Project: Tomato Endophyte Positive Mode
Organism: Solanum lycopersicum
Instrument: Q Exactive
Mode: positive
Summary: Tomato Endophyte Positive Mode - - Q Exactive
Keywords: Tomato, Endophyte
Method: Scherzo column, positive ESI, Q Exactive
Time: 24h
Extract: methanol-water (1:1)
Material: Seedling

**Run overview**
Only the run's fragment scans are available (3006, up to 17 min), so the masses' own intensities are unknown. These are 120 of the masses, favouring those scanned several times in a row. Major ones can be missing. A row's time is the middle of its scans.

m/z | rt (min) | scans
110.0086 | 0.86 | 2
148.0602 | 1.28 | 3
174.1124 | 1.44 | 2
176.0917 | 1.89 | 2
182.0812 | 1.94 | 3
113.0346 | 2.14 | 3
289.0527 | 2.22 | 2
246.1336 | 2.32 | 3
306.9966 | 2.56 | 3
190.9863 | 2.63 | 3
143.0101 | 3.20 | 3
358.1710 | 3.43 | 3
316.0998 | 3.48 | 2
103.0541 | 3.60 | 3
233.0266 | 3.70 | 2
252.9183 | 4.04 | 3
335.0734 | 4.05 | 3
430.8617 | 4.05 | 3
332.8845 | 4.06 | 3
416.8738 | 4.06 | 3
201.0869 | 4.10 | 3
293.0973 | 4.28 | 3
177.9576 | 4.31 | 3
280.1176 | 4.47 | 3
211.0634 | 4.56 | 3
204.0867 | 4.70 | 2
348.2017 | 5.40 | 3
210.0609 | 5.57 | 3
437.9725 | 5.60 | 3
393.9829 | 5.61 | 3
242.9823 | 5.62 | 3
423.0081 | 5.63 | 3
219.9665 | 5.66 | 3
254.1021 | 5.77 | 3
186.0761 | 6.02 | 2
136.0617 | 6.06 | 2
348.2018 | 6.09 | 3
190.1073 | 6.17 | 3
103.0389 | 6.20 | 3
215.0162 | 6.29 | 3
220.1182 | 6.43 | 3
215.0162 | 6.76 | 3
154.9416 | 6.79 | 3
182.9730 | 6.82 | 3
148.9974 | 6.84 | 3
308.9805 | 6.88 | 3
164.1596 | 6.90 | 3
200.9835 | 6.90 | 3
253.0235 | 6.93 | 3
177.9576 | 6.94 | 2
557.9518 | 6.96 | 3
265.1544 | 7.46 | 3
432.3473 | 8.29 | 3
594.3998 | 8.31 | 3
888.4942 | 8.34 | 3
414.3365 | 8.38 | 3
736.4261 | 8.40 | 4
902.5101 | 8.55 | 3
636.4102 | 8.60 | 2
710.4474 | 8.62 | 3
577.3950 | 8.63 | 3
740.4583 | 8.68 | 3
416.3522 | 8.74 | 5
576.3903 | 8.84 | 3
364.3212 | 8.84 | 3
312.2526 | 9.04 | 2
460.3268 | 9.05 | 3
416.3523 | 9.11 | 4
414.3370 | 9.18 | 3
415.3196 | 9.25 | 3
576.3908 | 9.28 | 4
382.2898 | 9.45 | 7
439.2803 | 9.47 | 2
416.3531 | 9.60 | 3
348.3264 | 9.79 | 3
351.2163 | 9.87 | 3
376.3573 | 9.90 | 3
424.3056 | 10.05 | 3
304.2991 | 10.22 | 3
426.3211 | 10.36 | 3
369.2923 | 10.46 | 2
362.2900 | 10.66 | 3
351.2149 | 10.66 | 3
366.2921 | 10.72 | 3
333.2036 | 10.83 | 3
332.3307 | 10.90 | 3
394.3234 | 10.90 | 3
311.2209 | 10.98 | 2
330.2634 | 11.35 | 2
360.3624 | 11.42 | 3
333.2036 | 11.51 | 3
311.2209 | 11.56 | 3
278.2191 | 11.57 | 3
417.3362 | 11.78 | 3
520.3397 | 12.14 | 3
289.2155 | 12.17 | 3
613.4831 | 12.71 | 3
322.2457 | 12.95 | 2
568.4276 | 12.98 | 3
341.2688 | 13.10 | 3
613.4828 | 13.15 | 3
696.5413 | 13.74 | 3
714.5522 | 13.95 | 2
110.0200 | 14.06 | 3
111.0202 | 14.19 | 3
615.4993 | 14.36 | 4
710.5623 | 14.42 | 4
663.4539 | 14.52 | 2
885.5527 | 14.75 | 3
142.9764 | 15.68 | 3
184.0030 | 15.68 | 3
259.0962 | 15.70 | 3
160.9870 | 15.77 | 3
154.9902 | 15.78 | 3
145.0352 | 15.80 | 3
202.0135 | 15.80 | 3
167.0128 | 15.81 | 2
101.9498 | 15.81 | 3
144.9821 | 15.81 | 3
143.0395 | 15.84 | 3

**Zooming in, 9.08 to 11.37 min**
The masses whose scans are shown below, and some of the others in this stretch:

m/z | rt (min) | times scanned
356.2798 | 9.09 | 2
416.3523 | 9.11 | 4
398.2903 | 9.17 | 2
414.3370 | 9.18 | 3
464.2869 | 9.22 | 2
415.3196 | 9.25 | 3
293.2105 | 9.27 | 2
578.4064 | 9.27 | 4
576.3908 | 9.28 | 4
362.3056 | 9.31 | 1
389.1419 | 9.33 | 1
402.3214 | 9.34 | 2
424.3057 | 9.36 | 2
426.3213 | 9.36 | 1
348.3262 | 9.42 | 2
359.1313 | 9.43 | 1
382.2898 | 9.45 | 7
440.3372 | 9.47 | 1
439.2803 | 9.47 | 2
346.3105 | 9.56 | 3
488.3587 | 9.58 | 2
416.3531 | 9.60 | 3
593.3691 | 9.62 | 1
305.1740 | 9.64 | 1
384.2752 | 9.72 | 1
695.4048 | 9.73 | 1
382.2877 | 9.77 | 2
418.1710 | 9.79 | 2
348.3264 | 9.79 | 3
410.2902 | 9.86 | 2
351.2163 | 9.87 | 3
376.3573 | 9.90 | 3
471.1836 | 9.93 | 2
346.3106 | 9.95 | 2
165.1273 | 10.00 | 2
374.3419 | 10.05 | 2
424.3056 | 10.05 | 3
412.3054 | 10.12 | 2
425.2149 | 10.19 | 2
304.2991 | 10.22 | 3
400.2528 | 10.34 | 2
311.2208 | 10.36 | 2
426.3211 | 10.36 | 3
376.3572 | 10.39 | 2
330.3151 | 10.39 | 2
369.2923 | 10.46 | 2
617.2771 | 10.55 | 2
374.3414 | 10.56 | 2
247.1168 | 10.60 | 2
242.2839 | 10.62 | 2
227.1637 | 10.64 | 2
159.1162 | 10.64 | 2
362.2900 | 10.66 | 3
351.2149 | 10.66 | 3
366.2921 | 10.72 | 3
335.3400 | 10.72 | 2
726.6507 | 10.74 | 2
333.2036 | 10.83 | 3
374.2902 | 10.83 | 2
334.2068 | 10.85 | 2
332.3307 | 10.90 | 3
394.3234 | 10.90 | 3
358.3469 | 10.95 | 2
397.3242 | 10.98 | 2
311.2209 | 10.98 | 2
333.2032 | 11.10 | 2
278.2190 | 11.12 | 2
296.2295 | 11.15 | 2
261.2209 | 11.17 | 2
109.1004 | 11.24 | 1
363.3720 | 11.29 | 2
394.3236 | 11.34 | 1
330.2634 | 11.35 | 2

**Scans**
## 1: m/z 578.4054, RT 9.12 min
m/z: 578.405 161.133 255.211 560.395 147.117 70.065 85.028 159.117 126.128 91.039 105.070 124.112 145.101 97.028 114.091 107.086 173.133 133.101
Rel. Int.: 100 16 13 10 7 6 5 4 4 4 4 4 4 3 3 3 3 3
Assigned ions: 560.395 C33H54NO6+, 255.211 C19H27+, 161.133 C12H17+. Ion formula C33H56NO7+; adduct and structure open. (p = 1.00) Class: Steroids and steroid derivatives.

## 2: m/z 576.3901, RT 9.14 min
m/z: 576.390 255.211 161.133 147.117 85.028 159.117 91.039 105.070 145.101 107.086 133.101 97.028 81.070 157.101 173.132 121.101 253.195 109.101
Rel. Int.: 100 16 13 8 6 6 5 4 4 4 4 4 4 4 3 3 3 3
Fragments: 255.211 C19H27+, 161.133 C12H17+, 147.117 C11H15+, 85.028 C4H5O2+. C33H54NO7+; most likely C33H53NO7 as [M+H]+. No structure assigned. (p = 0.91) Class: Steroids and steroid derivatives.

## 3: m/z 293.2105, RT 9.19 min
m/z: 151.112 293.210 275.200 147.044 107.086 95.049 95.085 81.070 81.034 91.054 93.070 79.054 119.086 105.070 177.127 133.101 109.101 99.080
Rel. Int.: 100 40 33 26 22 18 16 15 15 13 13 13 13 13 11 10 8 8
Fragment formulas: 275.200 C18H27O2+, 151.112 C10H15O+, 147.044 C9H7O2+, 107.086 C8H11+, 95.085 C7H11+, 95.049 C6H7O+. Ion formula C18H29O3+; adduct and structure open. (p = 1.00)

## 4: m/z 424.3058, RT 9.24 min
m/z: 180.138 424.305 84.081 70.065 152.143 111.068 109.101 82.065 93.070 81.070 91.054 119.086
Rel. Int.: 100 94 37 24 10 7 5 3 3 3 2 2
Best ion formula, uncertain: C24H42NO5+. This ion alone may not settle the call. (p = 0.67)

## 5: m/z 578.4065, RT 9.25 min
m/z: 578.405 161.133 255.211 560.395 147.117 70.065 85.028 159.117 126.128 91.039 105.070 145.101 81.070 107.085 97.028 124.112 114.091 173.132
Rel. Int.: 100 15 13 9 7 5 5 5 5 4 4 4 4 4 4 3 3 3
Fragments: 560.395 C33H54NO6+, 255.211 C19H27+, 161.133 C12H17+, 147.117 C11H15+. C33H56NO7+; most likely C33H55NO7 as [M+H]+. No structure assigned. (p = 0.99). Class: Steroids and steroid derivatives.
Chance of each structure for C33H55NO7 [M+H]+:
0.46 CC1CCC2(NC1)OC1CC3C4CCC5CC(OC6OC(CO)C(O)C(O)C6O)CCC5(C)C4CCC3(C)C1C2C
0.54 something else

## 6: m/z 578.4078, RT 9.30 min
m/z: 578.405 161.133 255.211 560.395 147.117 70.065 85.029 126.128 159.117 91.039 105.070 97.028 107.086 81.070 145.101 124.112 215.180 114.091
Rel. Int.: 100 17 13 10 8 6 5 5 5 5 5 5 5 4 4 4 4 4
Assigned ions: 560.395 C33H54NO6+, 255.211 C19H27+, 161.133 C12H17+, 147.117 C11H15+. C33H56NO7+; most likely C33H55NO7 as [M+H]+. No structure assigned. (p = 0.99). Class: Steroids and steroid derivatives.
Chance of each structure for C33H55NO7 [M+H]+:
0.46 CC1CCC2(NC1)OC1CC3C4CCC5CC(OC6OC(CO)C(O)C(O)C6O)CCC5(C)C4CCC3(C)C1C2C
0.54 something else

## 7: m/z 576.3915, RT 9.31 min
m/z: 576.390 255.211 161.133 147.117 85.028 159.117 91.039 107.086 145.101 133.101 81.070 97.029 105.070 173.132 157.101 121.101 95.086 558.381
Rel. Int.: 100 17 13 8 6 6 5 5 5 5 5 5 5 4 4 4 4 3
Fragment formulas: 255.211 C19H27+, 161.133 C12H17+, 147.117 C11H15+. C33H54NO7+; most likely C33H53NO7 as [M+H]+. No structure assigned. (p = 0.91) Class: Steroids and steroid derivatives.

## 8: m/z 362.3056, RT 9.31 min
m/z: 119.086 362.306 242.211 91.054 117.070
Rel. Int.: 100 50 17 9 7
Fragments: 242.211 C14H28NO2+, 119.086 C9H11+, 117.070 C9H9+, 91.054 C7H7+. C23H40NO2+; most likely C23H40NO2 as [M]+. No structure assigned. (p = 0.75)

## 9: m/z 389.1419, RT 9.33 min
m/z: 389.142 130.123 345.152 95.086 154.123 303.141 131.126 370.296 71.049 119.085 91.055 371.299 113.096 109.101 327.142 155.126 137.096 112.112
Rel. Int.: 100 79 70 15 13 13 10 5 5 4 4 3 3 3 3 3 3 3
Mass differences fit CO2 to 345.152, C3H2O3 to 303.141. Peaks explained: 345.152 C14H26NaO8+, 95.086 C7H11+. C15H26NaO10+; most likely C15H26O10 as [M+Na]+. No structure assigned.

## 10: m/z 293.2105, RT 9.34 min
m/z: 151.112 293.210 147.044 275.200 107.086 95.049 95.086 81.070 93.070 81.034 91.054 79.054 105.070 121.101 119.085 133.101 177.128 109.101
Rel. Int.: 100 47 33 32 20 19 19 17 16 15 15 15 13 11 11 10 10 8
Assigned product ions: 275.200 C18H27O2+, 151.112 C10H15O+, 147.044 C9H7O2+, 107.086 C8H11+. Ion formula C18H29O3+; adduct and structure open. (p = 1.00)

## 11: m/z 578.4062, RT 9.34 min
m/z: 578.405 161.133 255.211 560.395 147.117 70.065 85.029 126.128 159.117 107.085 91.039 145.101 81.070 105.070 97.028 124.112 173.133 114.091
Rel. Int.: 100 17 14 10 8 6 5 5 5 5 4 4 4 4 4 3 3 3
Assigned ions: 255.211 C19H27+, 161.133 C12H17+. C33H56NO7+; most likely C33H55NO7 as [M+H]+. No structure assigned. (p = 0.99). Class: Steroids and steroid derivatives.
Chance of each structure for C33H55NO7 [M+H]+:
0.46 CC1CCC2(NC1)OC1CC3C4CCC5CC(OC6OC(CO)C(O)C(O)C6O)CCC5(C)C4CCC3(C)C1C2C
0.54 something else

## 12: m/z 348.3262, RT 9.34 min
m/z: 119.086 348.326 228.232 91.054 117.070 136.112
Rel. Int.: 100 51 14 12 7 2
Peaks explained: 228.232 C14H30NO+, 119.086 C9H11+, 117.070 C9H9+, 91.054 C7H7+. Ion formula C23H42NO+; adduct and structure open. (p = 1.00) Class: Benzene and substituted derivatives.

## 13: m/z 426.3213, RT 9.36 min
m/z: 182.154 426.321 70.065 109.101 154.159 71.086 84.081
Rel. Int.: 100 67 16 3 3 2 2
Assigned ions: 182.154 C11H20NO+, 70.065 C4H8N+. Best ion formula, uncertain: C24H44NO5+. (p = 0.58)

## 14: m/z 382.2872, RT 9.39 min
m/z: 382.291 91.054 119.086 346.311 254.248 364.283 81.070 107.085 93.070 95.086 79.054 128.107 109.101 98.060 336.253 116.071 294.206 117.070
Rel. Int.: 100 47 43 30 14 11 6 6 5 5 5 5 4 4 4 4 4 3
Mass differences fit HCl to 346.311. By mass alone: 119.086 C9H11+, 107.085 C8H11+, 93.070 C7H9+, 91.054 C7H7+, 81.070 C6H9+. Often a marker: 91.054 (benzyl or tropylium); isomers are possible.

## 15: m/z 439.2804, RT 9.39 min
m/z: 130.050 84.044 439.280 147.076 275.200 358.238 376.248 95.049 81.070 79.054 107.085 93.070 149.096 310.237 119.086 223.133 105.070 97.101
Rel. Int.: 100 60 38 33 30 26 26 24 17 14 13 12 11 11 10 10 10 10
Fragments: 376.248 C22H34NO4+, 358.238 C22H32NO3+, 275.200 C18H27O2+, 147.076 C5H11N2O3+, 130.050 C5H8NO3+, 84.044 C4H6NO+. C23H39N2O6+; most likely C23H38N2O6 as [M+H]+. No structure assigned. (p = 0.79) Class: Carboxylic acids and derivatives.

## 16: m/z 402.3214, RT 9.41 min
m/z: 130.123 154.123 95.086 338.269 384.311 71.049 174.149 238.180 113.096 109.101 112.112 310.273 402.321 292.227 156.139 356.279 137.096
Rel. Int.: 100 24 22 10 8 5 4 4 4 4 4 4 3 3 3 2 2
C22H44NO5+; most likely C22H43NO5 as [M+H]+. No structure assigned. (p = 0.91)

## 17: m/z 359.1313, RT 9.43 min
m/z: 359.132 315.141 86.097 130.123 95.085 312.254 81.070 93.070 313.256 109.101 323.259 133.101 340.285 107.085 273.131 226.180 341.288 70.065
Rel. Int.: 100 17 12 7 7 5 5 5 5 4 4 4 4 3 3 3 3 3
Mass differences fit CO2 to 315.141, C3H2O3 to 273.131. By mass alone: 130.123 C7H16NO+, 95.085 C7H11+, 93.070 C7H9+, 86.097 C5H12N+, 81.070 C6H9+. Often a marker: 86.097 (leucine or isoleucine immonium); isomers are possible.

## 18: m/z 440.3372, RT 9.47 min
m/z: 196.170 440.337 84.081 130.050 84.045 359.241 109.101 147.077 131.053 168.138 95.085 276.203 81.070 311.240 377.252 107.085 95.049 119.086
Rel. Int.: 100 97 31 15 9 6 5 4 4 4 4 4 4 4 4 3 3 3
Ranked ion formulas (unconfirmed): C25H46NO5+ 0.55. If C25H46NO5+: fragment formulas: 196.170 C12H22NO+, 109.101 C8H13+.

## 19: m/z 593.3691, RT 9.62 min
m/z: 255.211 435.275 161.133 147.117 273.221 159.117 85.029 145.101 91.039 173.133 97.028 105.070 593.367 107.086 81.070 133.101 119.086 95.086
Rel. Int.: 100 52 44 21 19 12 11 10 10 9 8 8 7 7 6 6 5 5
Fragment formulas: 435.275 C25H39O6+, 255.211 C19H27+, 161.133 C12H17+. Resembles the [M+H]+ spectrum of Timosaponin a1 (CC1CCC2(OC1)OC1CC3C4CCC5CC(OC6OC(CO)C(O)C(O)C6O)CCC5(C)C4CCC3(C)C1C2C, m/z 579.3891); the precursor differs by +O -H2. That gives C33H52O9 ([M+H]+). Most simply CH2 oxidized to a carbonyl, position undetermined. Treat the relationship as a lead only.

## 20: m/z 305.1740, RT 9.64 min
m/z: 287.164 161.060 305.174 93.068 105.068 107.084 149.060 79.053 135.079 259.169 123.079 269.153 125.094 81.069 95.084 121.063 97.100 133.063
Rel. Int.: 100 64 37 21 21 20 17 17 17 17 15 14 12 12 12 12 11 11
Mass differences fit H2O to 287.164, 2 H2O to 269.153, CH2O2 to 259.169. Ranked ion formulas (unconfirmed): C18H25O4+ 0.79. If right, neutral C18H24O4, [M+H]+. If C18H25O4+: fragment formulas: 287.164 C18H23O3+, 269.153 C18H21O2+, 259.169 C17H23O2+, 161.060 C10H9O2+, 149.060 C9H9O2+.

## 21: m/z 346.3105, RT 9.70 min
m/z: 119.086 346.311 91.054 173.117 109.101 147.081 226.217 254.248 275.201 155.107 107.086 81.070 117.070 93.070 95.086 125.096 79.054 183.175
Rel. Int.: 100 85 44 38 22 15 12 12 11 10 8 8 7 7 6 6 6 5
Assigned product ions: 119.086 C9H11+, 91.054 C7H7+. Best ion formula, uncertain: C23H40NO+. (p = 0.69)

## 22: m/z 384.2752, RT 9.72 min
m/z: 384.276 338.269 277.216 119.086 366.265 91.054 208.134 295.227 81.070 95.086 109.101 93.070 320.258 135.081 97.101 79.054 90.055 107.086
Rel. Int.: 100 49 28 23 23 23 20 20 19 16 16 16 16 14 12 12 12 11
Mass differences fit H2O to 366.265, CH2O2 to 338.269, CH2O2 + H2O to 320.258. Peaks explained: 366.265 C21H36NO4+, 338.269 C20H36NO3+, 277.216 C18H29O2+, 119.086 C9H11+. C21H38NO5+; most likely C21H37NO5 as [M+H]+. No structure assigned. (p = 0.81).
Chance of each structure for C21H37NO5 [M+H]+:
0.18 CCCCCCCCC(=O)C(=O)CCCCCCCC(=O)NC(C)C(=O)O (in silico)
0.82 something else

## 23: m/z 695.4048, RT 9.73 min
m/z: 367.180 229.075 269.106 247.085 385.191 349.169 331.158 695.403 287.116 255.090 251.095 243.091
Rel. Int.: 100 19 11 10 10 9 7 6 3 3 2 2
Ranked ion formulas (unconfirmed): C39H61NaO7P+ 0.09.

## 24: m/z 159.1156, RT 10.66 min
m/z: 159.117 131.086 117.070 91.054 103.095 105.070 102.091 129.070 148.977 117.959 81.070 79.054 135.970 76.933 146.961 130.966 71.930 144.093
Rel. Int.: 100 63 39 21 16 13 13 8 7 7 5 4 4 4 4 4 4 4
Mass differences fit C2H4 to 131.086, C3H6 to 117.070, C5H8 to 91.054. By mass alone: 131.086 C10H11+, 129.070 C10H9+, 117.070 C9H9+, 105.070 C8H9+, 91.054 C7H7+. Often a marker: 91.054 (benzyl or tropylium); isomers are possible.

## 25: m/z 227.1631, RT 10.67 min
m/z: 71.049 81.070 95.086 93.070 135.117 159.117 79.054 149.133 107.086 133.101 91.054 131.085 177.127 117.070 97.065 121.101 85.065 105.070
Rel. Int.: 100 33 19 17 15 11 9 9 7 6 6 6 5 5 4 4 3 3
Tentatively the lipid FA 12:2;O methyl ester (C13H22O3, [M+H]+). (p = 0.59)

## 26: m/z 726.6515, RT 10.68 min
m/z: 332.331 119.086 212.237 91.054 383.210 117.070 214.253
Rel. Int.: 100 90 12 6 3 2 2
By mass alone: 119.086 C9H11+, 91.054 C7H7+. Ranked ion formulas (unconfirmed): C44H89NO4P+ 0.41; C46H84N3O3+ 0.12; C51H84NO+ 0.09.

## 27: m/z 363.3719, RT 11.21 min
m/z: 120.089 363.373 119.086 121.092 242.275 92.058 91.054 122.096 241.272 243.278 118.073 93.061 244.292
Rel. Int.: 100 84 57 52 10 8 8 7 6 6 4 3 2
By mass alone: 119.086 C9H11+, 91.054 C7H7+.

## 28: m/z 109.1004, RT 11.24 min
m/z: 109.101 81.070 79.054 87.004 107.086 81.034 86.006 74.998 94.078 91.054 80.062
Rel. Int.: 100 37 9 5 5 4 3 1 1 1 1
Mass differences fit C2H4 to 81.070. By mass alone: 107.086 C8H11+, 81.070 C6H9+, 79.054 C6H7+.

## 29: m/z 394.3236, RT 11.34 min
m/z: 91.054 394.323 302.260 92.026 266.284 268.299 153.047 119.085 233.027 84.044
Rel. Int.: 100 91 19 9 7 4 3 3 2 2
Assigned ions: 302.260 C18H37ClN+, 91.054 C7H7+. Best ion formula, uncertain: C25H45ClN+. (p = 0.60) Class: Benzene and substituted derivatives.

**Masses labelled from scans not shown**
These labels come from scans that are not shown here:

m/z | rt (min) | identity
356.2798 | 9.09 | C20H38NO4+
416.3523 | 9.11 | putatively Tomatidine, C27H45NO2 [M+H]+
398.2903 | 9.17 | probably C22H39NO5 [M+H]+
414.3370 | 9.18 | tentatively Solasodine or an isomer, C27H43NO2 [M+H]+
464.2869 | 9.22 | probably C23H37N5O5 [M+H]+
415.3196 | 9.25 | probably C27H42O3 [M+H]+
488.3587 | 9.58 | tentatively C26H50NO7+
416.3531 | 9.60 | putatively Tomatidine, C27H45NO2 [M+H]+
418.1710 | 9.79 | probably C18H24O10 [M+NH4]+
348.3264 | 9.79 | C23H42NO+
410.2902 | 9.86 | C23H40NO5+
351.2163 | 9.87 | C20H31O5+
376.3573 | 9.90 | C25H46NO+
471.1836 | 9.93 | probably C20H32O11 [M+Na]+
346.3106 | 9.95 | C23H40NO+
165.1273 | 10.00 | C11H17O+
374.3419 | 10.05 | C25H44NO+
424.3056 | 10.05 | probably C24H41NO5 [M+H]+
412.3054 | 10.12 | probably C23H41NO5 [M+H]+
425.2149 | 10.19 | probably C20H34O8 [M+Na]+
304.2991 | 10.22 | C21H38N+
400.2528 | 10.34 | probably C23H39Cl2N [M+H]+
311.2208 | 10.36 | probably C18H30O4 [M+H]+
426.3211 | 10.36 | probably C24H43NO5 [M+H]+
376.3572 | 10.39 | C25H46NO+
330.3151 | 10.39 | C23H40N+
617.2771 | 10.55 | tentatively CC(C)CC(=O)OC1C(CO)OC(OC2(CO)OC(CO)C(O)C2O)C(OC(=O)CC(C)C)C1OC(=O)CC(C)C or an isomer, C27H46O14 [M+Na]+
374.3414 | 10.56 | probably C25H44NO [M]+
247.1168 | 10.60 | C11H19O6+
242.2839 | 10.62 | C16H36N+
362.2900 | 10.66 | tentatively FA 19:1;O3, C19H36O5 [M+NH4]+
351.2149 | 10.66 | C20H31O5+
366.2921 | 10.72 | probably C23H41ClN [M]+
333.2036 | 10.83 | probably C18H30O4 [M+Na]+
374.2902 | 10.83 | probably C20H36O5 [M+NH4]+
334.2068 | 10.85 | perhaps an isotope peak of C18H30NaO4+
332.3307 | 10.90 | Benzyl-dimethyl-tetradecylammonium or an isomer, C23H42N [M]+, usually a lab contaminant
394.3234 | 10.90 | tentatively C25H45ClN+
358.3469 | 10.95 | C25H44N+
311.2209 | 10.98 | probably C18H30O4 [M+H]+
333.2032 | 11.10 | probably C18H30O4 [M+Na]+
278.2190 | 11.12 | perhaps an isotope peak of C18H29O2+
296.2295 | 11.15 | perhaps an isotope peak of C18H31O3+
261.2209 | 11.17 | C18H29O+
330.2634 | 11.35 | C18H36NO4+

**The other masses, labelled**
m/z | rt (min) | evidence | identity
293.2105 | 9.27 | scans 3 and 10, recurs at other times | C18H29O3+ (perhaps background, or a peak's tail)
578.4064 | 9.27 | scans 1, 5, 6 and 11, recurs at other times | probably C33H55NO7 [M+H]+ (perhaps background, or a peak's tail)
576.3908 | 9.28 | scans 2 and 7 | probably C33H53NO7 [M+H]+
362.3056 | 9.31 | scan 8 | probably C23H40NO2 [M]+
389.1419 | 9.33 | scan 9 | probably C15H26O10 [M+Na]+
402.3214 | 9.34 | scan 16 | probably C22H43NO5 [M+H]+
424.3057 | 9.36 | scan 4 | tentatively C24H42NO5+
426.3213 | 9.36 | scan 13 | tentatively C24H44NO5+
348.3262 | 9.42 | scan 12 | C23H42NO+
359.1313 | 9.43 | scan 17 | unknown
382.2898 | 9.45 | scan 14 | unknown
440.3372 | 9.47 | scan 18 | unknown
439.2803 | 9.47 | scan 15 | probably C23H38N2O6 [M+H]+
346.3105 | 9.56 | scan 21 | tentatively C23H40NO+
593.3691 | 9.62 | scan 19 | probably C33H52O9 [M+H]+
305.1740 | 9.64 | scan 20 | unknown
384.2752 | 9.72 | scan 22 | probably C21H37NO5 [M+H]+
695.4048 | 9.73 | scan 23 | unknown
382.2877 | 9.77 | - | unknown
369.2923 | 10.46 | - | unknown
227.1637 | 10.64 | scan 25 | tentatively FA 12:2;O methyl ester, C13H22O3 [M+H]+
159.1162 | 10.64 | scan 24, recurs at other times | unknown (perhaps background, or a peak's tail)
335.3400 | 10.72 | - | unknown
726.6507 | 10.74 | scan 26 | unknown
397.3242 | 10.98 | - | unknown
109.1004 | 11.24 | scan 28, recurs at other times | unknown (perhaps background, or a peak's tail)
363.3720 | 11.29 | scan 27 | unknown
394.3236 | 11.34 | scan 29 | tentatively C25H45ClN+